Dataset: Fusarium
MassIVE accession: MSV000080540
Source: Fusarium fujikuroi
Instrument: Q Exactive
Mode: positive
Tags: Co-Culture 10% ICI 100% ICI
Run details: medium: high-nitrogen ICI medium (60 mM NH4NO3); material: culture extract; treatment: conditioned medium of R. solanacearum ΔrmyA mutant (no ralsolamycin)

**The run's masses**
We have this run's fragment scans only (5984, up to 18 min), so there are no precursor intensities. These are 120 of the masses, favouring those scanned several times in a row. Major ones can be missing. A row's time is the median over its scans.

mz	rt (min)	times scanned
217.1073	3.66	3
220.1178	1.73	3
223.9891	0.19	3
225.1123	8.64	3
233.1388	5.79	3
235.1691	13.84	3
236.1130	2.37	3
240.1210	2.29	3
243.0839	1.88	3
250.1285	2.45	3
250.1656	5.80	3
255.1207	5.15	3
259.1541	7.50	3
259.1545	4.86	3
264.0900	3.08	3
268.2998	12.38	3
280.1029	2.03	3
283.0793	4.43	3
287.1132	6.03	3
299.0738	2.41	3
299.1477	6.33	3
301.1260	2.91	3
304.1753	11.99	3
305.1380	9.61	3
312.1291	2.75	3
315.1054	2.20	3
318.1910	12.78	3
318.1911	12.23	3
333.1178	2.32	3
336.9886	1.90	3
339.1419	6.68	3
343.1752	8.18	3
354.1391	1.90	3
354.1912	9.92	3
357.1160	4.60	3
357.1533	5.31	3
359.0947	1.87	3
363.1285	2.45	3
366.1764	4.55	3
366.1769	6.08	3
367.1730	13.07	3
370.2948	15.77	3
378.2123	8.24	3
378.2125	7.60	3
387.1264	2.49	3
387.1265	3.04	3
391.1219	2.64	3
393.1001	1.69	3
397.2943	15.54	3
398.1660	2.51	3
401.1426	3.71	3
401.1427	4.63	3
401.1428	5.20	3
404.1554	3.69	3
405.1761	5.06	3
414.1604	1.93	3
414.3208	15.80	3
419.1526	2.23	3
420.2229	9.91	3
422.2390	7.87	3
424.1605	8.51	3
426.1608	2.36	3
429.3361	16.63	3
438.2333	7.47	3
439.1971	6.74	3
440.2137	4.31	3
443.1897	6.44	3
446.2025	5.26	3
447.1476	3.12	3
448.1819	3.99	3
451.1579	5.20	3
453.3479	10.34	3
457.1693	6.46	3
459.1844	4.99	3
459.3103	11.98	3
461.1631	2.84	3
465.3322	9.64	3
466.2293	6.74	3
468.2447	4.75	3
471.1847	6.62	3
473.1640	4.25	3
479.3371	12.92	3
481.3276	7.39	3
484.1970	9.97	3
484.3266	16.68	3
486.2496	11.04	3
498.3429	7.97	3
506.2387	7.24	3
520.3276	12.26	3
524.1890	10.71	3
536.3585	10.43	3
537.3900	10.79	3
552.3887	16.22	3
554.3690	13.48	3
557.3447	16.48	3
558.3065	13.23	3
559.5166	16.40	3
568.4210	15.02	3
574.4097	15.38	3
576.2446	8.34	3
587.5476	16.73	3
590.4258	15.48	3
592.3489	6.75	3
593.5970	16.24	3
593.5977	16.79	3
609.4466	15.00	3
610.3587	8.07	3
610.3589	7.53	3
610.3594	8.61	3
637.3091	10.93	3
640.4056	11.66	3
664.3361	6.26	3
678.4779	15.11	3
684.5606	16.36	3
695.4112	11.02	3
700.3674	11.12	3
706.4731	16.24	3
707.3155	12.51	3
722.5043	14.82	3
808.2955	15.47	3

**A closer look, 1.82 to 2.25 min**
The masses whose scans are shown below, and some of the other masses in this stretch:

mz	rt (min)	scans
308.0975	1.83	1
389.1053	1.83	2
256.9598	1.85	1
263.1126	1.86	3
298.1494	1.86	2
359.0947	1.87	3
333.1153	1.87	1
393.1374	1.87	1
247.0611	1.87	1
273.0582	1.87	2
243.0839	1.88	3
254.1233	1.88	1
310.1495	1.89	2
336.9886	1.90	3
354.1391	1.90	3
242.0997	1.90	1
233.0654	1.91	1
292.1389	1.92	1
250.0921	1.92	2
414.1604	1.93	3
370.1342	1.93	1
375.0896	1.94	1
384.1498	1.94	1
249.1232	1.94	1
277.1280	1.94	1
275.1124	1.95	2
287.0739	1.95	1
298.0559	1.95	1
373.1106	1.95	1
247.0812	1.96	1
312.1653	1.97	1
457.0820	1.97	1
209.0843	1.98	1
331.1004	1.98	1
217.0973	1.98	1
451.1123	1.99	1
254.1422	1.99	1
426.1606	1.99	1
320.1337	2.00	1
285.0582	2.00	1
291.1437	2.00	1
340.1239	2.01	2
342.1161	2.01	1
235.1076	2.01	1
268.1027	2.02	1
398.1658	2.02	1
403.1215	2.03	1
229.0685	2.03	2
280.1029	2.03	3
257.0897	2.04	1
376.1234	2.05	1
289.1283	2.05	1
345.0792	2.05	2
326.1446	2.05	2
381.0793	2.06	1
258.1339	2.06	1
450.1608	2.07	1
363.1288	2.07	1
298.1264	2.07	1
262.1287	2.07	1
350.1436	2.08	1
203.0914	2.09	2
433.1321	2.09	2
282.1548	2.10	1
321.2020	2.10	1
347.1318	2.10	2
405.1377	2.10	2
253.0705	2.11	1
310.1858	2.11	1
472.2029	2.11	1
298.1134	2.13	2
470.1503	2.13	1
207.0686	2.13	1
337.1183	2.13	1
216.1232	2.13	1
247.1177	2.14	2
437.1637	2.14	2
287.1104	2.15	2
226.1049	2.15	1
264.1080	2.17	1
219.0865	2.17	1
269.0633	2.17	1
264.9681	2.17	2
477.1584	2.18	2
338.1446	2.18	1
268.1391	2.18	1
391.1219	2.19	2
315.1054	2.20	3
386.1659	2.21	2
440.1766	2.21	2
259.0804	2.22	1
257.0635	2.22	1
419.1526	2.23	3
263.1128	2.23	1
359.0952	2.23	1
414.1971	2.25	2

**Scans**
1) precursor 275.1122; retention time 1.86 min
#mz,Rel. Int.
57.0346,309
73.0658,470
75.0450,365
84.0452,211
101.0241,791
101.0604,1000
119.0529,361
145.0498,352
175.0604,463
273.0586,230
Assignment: Ion formula C12H19O7+; adduct and structure open.
Fragment ions: 175.0604 C7H11O5+; 145.0498 C6H9O4+; 101.0604 C5H9O2+; 101.0241 C4H5O3+; 75.0450 C3H7O2+; 73.0658 C4H9O+; 57.0346 C3H5O+

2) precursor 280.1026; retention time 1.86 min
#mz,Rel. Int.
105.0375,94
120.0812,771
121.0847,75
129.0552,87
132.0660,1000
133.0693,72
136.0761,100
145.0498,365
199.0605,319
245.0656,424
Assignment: Tentative composition C10H18NO8+.
Fragment ions: 245.0656 C10H13O7+ (loss of H2O + NH3); 199.0605 C9H11O5+; 145.0498 C6H9O4+; 136.0761 C8H10NO+; 132.0660 C5H10NO3+; 129.0552 C6H9O3+; 120.0812 C8H10N+

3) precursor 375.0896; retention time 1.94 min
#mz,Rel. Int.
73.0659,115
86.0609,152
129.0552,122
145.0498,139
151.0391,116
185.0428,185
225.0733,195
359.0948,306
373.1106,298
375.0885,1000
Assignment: Low-mass fragments fit 86.0609 C4H8NO+, 73.0659 C4H9O+.

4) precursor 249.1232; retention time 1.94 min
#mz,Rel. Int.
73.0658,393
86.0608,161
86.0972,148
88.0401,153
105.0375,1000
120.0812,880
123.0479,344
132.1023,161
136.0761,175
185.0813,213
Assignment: Likely formula C13H16N2O3 ([M+H]+, ion C13H17N2O3+).
Fragment ions: 136.0761 C8H10NO+; 120.0812 C8H10N+; 88.0401 C3H6NO2+; 86.0972 C5H12N+; 86.0608 C4H8NO+; 73.0658 C4H9O+

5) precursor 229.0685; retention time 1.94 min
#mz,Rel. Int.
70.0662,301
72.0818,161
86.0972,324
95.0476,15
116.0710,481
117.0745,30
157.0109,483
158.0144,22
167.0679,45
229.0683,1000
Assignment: No confident match or formula.

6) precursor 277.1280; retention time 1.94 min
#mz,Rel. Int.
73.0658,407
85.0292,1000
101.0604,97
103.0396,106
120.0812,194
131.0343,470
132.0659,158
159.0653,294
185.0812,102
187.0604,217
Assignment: Low-mass fragments fit 132.0659 C5H10NO3+, 120.0812 C8H10N+, 103.0396 C4H7O3+, 101.0604 C5H9O2+, 85.0292 C4H5O2+, 73.0658 C4H9O+. Often a marker: 120.0812 (phenylalanine immonium); isomers are possible.

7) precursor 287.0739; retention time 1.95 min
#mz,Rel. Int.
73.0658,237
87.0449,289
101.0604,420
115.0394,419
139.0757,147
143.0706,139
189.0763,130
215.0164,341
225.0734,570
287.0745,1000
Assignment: Low-mass fragments fit 115.0394 C5H7O3+, 101.0604 C5H9O2+, 87.0449 C4H7O2+, 73.0658 C4H9O+.

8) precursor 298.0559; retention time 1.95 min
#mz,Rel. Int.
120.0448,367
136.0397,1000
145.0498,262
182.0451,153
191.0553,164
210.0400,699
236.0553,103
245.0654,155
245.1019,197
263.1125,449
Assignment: Likely formula C12H11NO8 ([M+H]+, ion C12H12NO8+).
Fragment ions: 236.0553 C11H10NO5+ (loss of CH2O3); 210.0400 C9H8NO5+ (loss of C3H4O3); 182.0451 C8H8NO4+; 145.0498 C6H9O4+; 136.0397 C7H6NO2+; 120.0448 C7H6NO+

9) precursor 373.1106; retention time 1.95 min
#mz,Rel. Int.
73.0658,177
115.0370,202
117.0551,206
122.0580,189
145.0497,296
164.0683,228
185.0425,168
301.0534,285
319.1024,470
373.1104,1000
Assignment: Low-mass fragments fit 117.0551 C5H9O3+, 73.0658 C4H9O+. Candidate ion formulas, none certain: C14H22NaO10+ 0.34.

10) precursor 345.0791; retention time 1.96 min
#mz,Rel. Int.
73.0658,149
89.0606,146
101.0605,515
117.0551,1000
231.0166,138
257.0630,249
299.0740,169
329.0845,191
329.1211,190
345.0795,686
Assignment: Tentative composition C12H18NaO10+.
Fragment ions: 345.0795 precursor; 299.0740 C11H16NaO8+ (loss of CH2O2); 257.0630 C9H14NaO7+ (loss of C3H4O3); 117.0551 C5H9O3+; 101.0605 C5H9O2+; 89.0606 C4H9O2+; 73.0658 C4H9O+

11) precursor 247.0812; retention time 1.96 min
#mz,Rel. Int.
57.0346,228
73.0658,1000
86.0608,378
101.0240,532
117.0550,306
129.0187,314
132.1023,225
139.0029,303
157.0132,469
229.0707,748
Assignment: Precursor loses H2O to 229.0707, C6H10O4 to 101.0240. Low-mass fragments fit 117.0550 C5H9O3+, 101.0240 C4H5O3+, 86.0608 C4H8NO+, 73.0658 C4H9O+, 57.0346 C3H5O+.

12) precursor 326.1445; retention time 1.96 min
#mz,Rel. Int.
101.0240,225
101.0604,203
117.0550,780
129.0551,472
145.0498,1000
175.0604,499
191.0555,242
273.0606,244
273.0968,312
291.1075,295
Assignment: Likely formula C12H20O9 ([M+NH4]+, ion C12H24NO9+).
Fragment ions: 291.1075 C12H19O8+ (loss of H2O + NH3); 273.0968 C12H17O7+ (loss of 2 H2O + NH3); 191.0555 C7H11O6+; 175.0604 C7H11O5+; 145.0498 C6H9O4+; 129.0551 C6H9O3+; 117.0550 C5H9O3+; 101.0604 C5H9O2+; 101.0240 C4H5O3+

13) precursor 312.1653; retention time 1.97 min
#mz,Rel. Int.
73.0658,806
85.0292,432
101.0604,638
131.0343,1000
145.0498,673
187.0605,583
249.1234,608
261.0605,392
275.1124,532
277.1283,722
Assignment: Likely formula C12H22O8 ([M+NH4]+, ion C12H26NO8+).
Fragment ions: 277.1283 C12H21O7+ (loss of H2O + NH3); 145.0498 C6H9O4+; 131.0343 C5H7O4+; 101.0604 C5H9O2+; 85.0292 C4H5O2+; 73.0658 C4H9O+

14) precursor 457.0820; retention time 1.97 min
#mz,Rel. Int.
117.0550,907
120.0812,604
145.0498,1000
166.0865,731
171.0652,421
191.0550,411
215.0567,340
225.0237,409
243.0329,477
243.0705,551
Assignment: Low-mass fragments fit 120.0812 C8H10N+, 117.0550 C5H9O3+. Often a marker: 120.0812 (phenylalanine immonium); isomers are possible.

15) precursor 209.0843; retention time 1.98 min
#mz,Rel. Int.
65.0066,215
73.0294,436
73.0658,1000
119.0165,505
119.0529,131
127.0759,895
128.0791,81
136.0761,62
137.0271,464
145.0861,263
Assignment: Tentative composition C8H17O4S+.
Fragment ions: 145.0861 C7H13O3+ (loss of CH4OS); 137.0271 C4H9O3S+ (loss of C4H8O); 127.0759 C7H11O2+; 119.0529 C5H11OS+ (loss of C3H6O3); 119.0165 C4H7O2S+ (loss of C4H10O2); 73.0658 C4H9O+; 73.0294 C3H5O2+; 65.0066 CH5OS+

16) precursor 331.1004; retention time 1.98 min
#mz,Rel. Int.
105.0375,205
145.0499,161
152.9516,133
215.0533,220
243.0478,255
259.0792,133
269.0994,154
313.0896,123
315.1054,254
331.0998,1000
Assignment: Elutes with scan 12, and the two masses fit one molecule, C12H20O9, as [M+NH4]+ there and [M+Na]+ here. That would make the ion C12H20NaO9+.
Fragment ions: 331.0998 precursor; 313.0896 C12H18NaO8+ (loss of H2O); 269.0994 C11H18NaO6+ (loss of CH2O3); 259.0792 C9H16NaO7+ (loss of C3H4O2); 243.0478 C8H12NaO7+ (loss of C4H8O2); 215.0533 C7H12NaO6+; 145.0499 C6H9O4+

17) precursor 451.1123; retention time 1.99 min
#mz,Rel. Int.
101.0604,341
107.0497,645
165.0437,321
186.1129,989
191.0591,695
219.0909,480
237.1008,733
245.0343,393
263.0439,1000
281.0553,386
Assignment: Low-mass fragments fit 101.0604 C5H9O2+. Candidate ion formulas, none certain: C16H24N2O11P+ 0.20.

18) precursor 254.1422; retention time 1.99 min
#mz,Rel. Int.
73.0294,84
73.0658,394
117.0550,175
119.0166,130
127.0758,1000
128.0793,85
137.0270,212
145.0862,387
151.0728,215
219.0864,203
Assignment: Low-mass fragments fit 73.0658 C4H9O+. Candidate ion formulas, none certain: C10H24NO4S+ 0.27.

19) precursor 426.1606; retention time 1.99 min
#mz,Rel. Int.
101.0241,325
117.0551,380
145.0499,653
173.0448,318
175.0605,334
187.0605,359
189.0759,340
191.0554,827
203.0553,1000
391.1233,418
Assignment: Tentative composition C16H28NO12+.
Fragment ions: 391.1233 C16H23O11+ (loss of H2O + NH3); 203.0553 C8H11O6+; 191.0554 C7H11O6+; 189.0759 C8H13O5+; 187.0605 C8H11O5+; 175.0605 C7H11O5+; 173.0448 C7H9O5+; 145.0499 C6H9O4+; 117.0551 C5H9O3+; 101.0241 C4H5O3+

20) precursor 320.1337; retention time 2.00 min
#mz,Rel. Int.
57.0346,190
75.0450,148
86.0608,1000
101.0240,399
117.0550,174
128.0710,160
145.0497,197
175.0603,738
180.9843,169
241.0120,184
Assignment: Likely formula C13H21NO8 ([M+H]+, ion C13H22NO8+).
Fragment ions: 175.0603 C7H11O5+; 145.0497 C6H9O4+; 128.0710 C6H10NO2+; 117.0550 C5H9O3+; 101.0240 C4H5O3+; 86.0608 C4H8NO+; 75.0450 C3H7O2+; 57.0346 C3H5O+

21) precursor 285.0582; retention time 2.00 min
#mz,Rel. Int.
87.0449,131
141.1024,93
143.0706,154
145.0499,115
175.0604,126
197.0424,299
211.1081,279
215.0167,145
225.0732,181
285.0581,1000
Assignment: Low-mass fragments fit 87.0449 C4H7O2+.

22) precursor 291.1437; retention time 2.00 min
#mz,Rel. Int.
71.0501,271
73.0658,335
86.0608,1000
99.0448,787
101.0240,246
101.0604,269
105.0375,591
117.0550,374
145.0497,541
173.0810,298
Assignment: Likely formula C13H22O7 ([M+H]+, ion C13H23O7+).
Fragment ions: 173.0810 C8H13O4+; 145.0497 C6H9O4+; 117.0550 C5H9O3+; 101.0604 C5H9O2+; 101.0240 C4H5O3+; 99.0448 C5H7O2+; 73.0658 C4H9O+; 71.0501 C4H7O+

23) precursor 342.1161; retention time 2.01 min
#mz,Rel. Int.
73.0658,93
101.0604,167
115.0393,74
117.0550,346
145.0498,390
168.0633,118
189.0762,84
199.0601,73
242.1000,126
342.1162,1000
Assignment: Comes out with scan 20, and together they fit one molecule, C13H21NO8, as [M+H]+ there and [M+Na]+ here. So this ion is probably C13H21NNaO8+.
Fragment ions: 342.1162 precursor; 242.1000 C9H17NNaO5+; 199.0601 C9H11O5+; 189.0762 C8H13O5+; 168.0633 C6H11NNaO3+; 145.0498 C6H9O4+; 117.0550 C5H9O3+; 115.0393 C5H7O3+; 101.0604 C5H9O2+; 73.0658 C4H9O+

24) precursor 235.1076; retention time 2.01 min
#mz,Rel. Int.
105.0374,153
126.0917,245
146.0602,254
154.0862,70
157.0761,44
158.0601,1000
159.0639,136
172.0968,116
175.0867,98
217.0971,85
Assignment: [M+H]+ of C12H14N2O3; best candidate, uncertain: Bacilsubteramide A, CC(=O)NCCC1(O)C(=O)Nc2ccccc21.
Possible structures for C12H14N2O3 [M+H]+ (probability): Bacilsubteramide A, CC(=O)NCCC1(O)C(=O)Nc2ccccc21, p=0.69; not listed, p=0.31
Fragment ions: 217.0971 C12H13N2O2+ (loss of H2O); 175.0867 C10H11N2O+ (loss of C2H4O2); 158.0601 C10H8NO+ (loss of C2H7NO2); 157.0761 C10H9N2+ (loss of C2H6O3); 154.0862 C8H12NO2+ (loss of C4H3NO); 146.0602 C9H8NO+ (loss of C3H7NO2); 126.0917 C7H12NO+

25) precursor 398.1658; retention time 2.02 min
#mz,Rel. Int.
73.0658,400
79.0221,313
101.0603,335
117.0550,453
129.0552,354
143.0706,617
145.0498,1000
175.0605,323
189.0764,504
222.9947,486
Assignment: Tentative composition C15H28NO11+. A better scan would help confirm this.
Fragment ions: 189.0764 C8H13O5+; 175.0605 C7H11O5+; 145.0498 C6H9O4+; 129.0552 C6H9O3+; 117.0550 C5H9O3+; 101.0603 C5H9O2+; 73.0658 C4H9O+

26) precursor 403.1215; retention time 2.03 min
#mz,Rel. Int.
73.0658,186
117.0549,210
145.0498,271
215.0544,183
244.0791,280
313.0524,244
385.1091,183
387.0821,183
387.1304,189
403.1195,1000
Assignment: Low-mass fragments fit 117.0549 C5H9O3+, 73.0658 C4H9O+.

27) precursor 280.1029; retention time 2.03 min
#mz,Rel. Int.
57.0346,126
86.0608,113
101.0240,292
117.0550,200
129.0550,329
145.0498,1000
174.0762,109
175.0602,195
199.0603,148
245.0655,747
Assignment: Likely formula C10H14O8 ([M+NH4]+, ion C10H18NO8+). A better scan would help confirm this.
Fragment ions: 245.0655 C10H13O7+ (loss of H2O + NH3); 199.0603 C9H11O5+; 175.0602 C7H11O5+; 174.0762 C7H12NO4+; 145.0498 C6H9O4+; 129.0550 C6H9O3+; 117.0550 C5H9O3+; 101.0240 C4H5O3+; 57.0346 C3H5O+

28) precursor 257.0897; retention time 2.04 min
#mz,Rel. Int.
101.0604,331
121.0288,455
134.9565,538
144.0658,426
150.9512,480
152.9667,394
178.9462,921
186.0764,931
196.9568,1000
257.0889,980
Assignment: Elutes with scan 24, and the two masses fit one molecule, C12H14N2O3, as [M+H]+ there and [M+Na]+ here. So this ion is probably C12H14N2NaO3+.

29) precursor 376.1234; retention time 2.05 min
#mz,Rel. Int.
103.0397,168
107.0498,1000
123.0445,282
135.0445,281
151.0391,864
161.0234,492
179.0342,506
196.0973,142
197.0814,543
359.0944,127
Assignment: Candidate ion formulas, none certain: C15H22NO10+ 0.88. Top candidate: [M+NH4]+ of C15H18O10. Under C15H22NO10+: fragment formulas: 197.0814 C10H13O4+, 196.0973 C10H14NO3+, 179.0342 C9H7O4+, 161.0234 C9H5O3+, 151.0391 C8H7O3+, 135.0445 C8H7O2+, 123.0445 C7H7O2+, 107.0498 C7H7O+, 103.0397 C4H7O3+.

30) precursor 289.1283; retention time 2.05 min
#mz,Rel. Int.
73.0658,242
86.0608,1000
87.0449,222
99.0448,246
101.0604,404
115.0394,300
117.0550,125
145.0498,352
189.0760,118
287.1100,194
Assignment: Low-mass fragments fit 117.0550 C5H9O3+, 115.0394 C5H7O3+, 101.0604 C5H9O2+, 99.0448 C5H7O2+, 87.0449 C4H7O2+, 86.0608 C4H8NO+, 73.0658 C4H9O+.

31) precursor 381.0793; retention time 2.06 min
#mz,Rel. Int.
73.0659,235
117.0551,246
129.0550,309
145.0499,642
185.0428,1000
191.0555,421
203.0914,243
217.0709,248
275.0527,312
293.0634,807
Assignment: Low-mass fragments fit 117.0551 C5H9O3+, 73.0659 C4H9O+.

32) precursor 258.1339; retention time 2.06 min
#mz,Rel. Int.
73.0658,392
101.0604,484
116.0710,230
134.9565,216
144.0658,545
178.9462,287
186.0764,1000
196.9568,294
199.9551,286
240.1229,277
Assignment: Tentative composition C12H20NO5+. This spectrum alone may not be enough to confirm it.
Fragment ions: 240.1229 C12H18NO4+ (loss of H2O); 186.0764 C8H12NO4+ (loss of C4H8O); 101.0604 C5H9O2+; 73.0658 C4H9O+

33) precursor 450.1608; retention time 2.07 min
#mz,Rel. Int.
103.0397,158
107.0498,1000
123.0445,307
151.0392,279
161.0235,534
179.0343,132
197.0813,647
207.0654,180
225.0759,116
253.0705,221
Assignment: Likely formula C18H24O12 ([M+NH4]+, ion C18H28NO12+).
Fragment ions: 253.0705 C12H13O6+; 225.0759 C11H13O5+; 207.0654 C11H11O4+; 197.0813 C10H13O4+; 179.0343 C9H7O4+; 161.0235 C9H5O3+; 151.0392 C8H7O3+; 123.0445 C7H7O2+; 107.0498 C7H7O+; 103.0397 C4H7O3+

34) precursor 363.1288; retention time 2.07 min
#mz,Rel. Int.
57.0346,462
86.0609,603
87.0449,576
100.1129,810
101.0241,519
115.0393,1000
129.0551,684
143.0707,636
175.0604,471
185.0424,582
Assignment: Low-mass fragments fit 115.0393 C5H7O3+, 101.0241 C4H5O3+, 100.1129 C6H14N+, 87.0449 C4H7O2+, 86.0609 C4H8NO+, 57.0346 C3H5O+.

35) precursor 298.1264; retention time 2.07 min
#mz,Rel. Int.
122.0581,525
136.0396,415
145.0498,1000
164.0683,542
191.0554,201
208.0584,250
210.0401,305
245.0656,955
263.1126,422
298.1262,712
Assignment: No annotation.

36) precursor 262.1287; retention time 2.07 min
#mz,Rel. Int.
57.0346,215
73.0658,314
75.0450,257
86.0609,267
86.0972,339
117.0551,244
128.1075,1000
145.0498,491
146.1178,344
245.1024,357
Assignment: Likely formula C11H19NO6 ([M+H]+, ion C11H20NO6+).
Fragment ions: 245.1024 C11H17O6+ (loss of NH3); 146.1178 C7H16NO2+; 145.0498 C6H9O4+; 128.1075 C7H14NO+; 117.0551 C5H9O3+; 86.0972 C5H12N+; 86.0609 C4H8NO+; 75.0450 C3H7O2+; 73.0658 C4H9O+; 57.0346 C3H5O+

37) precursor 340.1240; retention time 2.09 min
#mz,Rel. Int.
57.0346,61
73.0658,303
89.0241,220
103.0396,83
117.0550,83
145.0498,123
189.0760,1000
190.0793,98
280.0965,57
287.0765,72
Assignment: Likely formula C12H18O10 ([M+NH4]+, ion C12H22NO10+). A better scan would help confirm this.
Fragment ions: 287.0765 C12H15O8+ (loss of 2 H2O + NH3); 189.0760 C8H13O5+; 145.0498 C6H9O4+; 117.0550 C5H9O3+; 103.0396 C4H7O3+; 89.0241 C3H5O3+; 73.0658 C4H9O+; 57.0346 C3H5O+

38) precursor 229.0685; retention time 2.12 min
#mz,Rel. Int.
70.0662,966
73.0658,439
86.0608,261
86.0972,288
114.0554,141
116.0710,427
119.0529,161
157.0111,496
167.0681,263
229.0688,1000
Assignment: Low-mass fragments fit 86.0608 C4H8NO+, 73.0658 C4H9O+.

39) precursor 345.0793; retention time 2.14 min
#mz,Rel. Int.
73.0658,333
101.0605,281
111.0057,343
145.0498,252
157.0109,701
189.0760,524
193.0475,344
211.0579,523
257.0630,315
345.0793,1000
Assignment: Appears at about the same time as scan 37, and together they fit one molecule, C12H18O10, as [M+NH4]+ there and [M+Na]+ here. Without that clue: Low-mass fragments fit 101.0605 C5H9O2+, 73.0658 C4H9O+.

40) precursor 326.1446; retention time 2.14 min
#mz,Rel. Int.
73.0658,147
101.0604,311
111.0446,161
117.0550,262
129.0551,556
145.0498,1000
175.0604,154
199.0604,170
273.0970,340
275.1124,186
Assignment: Likely formula C12H20O9 ([M+NH4]+, ion C12H24NO9+).
Fragment ions: 273.0970 C12H17O7+ (loss of 2 H2O + NH3); 199.0604 C9H11O5+; 175.0604 C7H11O5+; 145.0498 C6H9O4+; 129.0551 C6H9O3+; 117.0550 C5H9O3+; 111.0446 C6H7O2+; 101.0604 C5H9O2+; 73.0658 C4H9O+

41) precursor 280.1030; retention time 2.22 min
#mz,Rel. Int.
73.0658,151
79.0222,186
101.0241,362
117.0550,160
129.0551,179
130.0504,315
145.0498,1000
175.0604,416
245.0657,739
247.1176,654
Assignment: Tentative composition C10H18NO8+.
Fragment ions: 245.0657 C10H13O7+ (loss of H2O + NH3); 175.0604 C7H11O5+; 145.0498 C6H9O4+; 129.0551 C6H9O3+; 117.0550 C5H9O3+; 101.0241 C4H5O3+; 73.0658 C4H9O+

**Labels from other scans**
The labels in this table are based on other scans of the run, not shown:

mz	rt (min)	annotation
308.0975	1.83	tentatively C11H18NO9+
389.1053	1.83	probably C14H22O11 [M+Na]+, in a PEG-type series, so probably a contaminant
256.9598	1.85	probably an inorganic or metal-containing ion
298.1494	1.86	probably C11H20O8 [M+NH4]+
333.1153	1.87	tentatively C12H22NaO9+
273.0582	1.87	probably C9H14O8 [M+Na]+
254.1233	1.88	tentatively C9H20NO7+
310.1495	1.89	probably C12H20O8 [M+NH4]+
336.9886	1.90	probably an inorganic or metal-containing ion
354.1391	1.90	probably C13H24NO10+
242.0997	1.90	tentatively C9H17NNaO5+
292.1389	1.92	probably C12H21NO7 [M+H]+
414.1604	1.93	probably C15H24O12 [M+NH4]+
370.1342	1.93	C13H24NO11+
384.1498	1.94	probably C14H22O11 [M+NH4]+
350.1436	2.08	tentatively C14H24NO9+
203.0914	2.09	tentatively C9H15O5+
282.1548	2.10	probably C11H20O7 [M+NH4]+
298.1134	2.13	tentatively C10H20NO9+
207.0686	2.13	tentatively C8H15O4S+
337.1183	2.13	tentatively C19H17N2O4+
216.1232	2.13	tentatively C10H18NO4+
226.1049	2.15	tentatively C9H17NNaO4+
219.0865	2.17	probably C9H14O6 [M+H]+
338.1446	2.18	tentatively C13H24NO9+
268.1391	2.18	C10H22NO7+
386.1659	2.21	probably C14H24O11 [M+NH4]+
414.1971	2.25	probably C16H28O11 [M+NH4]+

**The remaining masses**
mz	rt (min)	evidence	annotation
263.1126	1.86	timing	probably [M+H-H2O]+ of the molecule that gives 298.1494 (C11H20O8)
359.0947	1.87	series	likely a PEG-type polymer or detergent, in a series 44.026 Da apart in neutral mass
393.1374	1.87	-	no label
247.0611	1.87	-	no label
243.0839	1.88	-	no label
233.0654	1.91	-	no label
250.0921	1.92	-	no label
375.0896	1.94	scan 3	no label
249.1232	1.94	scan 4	probably C13H16N2O3 [M+H]+
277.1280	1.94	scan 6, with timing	probably [M+H-H2O]+ of the molecule that gives 312.1653 (C12H22O8)
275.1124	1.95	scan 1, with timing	probably [M+H-H2O]+ of the molecule that gives 310.1495 (C12H20O8)
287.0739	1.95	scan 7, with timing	probably [M+H-2H2O]+ of the molecule that gives 340.1239 (C12H18O10)
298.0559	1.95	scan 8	probably C12H11NO8 [M+H]+
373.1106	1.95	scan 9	no label
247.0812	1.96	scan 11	no label
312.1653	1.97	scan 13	probably C12H22O8 [M+NH4]+
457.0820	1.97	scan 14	no label
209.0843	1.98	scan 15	tentatively C8H17O4S+
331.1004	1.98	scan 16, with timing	probably [M+Na]+ of the molecule that gives 326.1446 (C12H20O9)
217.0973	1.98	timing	probably [M+H-H2O]+ of the molecule that gives 235.1076 (tentatively Bacilsubteramide A)
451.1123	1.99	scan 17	no label
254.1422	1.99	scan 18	no label
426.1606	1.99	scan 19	tentatively C16H28NO12+
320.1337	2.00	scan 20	probably C13H21NO8 [M+H]+
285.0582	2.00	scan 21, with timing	probably [M+Na]+ of the molecule that gives 280.1029 (C10H14O8)
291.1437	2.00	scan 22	probably C13H22O7 [M+H]+
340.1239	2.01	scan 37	probably C12H18O10 [M+NH4]+
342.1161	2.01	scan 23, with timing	probably [M+Na]+ of the molecule that gives 320.1337 (C13H21NO8)
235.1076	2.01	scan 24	tentatively Bacilsubteramide A, C12H14N2O3 [M+H]+
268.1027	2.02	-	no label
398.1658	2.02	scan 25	tentatively C15H28NO11+
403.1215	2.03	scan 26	no label
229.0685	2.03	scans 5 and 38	no label
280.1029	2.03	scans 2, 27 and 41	probably C10H14O8 [M+NH4]+
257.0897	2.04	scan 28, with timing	probably [M+Na]+ of the molecule that gives 235.1076 (tentatively Bacilsubteramide A)
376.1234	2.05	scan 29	no label
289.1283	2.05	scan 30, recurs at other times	no label (perhaps background, or a peak's tail)
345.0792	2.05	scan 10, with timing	probably [M+Na]+ of the molecule that gives 340.1239 (C12H18O10)
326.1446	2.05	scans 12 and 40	probably C12H20O9 [M+NH4]+
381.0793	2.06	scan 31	no label
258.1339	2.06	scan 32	tentatively C12H20NO5+
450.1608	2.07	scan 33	probably C18H24O12 [M+NH4]+
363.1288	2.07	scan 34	no label
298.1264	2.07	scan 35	no label
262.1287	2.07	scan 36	probably C11H19NO6 [M+H]+
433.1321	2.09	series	likely a PEG-type polymer or detergent, in a series 44.026 Da apart in neutral mass
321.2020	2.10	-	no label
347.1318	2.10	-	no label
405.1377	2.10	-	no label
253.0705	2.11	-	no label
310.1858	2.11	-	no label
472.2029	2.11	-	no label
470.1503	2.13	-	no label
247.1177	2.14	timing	probably [M+H-H2O]+ of the molecule that gives 282.1548 (C11H20O7)
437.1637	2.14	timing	probably [2M+H]+ of the molecule that gives 219.0865 (C9H14O6)
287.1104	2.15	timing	probably [M+Na]+ of the molecule that gives 282.1548 (C11H20O7)
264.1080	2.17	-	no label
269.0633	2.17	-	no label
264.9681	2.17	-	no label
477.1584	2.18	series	likely a PEG-type polymer or detergent, in a series 44.026 Da apart in neutral mass
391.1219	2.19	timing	probably [M+Na]+ of the molecule that gives 386.1659 (C14H24O11)
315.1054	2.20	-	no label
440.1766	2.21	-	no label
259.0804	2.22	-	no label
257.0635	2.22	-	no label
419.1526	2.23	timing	probably [M+Na]+ of the molecule that gives 414.1971 (C16H28O11)
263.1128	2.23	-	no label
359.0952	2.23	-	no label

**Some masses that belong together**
- At 1.86 min, 2 masses probably come from one molecule, C11H20O8: 298.1494 [M+NH4]+ and 263.1126 [M+H-H2O]+.
- At 1.89 min, 2 masses probably come from one molecule, C12H20O8: 310.1495 [M+NH4]+ and 275.1124 [M+H-H2O]+.
- At 1.97 min, 2 masses probably come from one molecule, C12H22O8: 312.1653 [M+NH4]+ and 277.1280 [M+H-H2O]+.
- At 2.00 min, 2 masses probably come from one molecule, C13H21NO8: 320.1337 [M+H]+ and 342.1161 [M+Na]+.
- At 2.01 min, 3 masses probably come from one molecule, C12H18O10: 340.1239 [M+NH4]+, 345.0792 [M+Na]+ and 287.0739 [M+H-2H2O]+.
- At 2.01 min, 3 masses probably come from one molecule, tentatively Bacilsubteramide A (C12H14N2O3): 235.1076 [M+H]+, 257.0897 [M+Na]+ and 217.0973 [M+H-H2O]+.
- At 2.03 min, 2 masses probably come from one molecule, C10H14O8: 280.1029 [M+NH4]+ and 285.0582 [M+Na]+.
- At 2.05 min, 2 masses probably come from one molecule, C12H20O9: 326.1446 [M+NH4]+ and 331.1004 [M+Na]+.
- At 2.10 min, 3 masses probably come from one molecule, C11H20O7: 282.1548 [M+NH4]+, 287.1104 [M+Na]+ and 247.1177 [M+H-H2O]+.
- At 2.17 min, 2 masses probably come from one molecule, C9H14O6: 219.0865 [M+H]+ and 437.1637 [2M+H]+.
- At 2.21 min, 2 masses probably come from one molecule, C14H24O11: 386.1659 [M+NH4]+ and 391.1219 [M+Na]+.
- At 2.25 min, 2 masses probably come from one molecule, C16H28O11: 414.1971 [M+NH4]+ and 419.1526 [M+Na]+.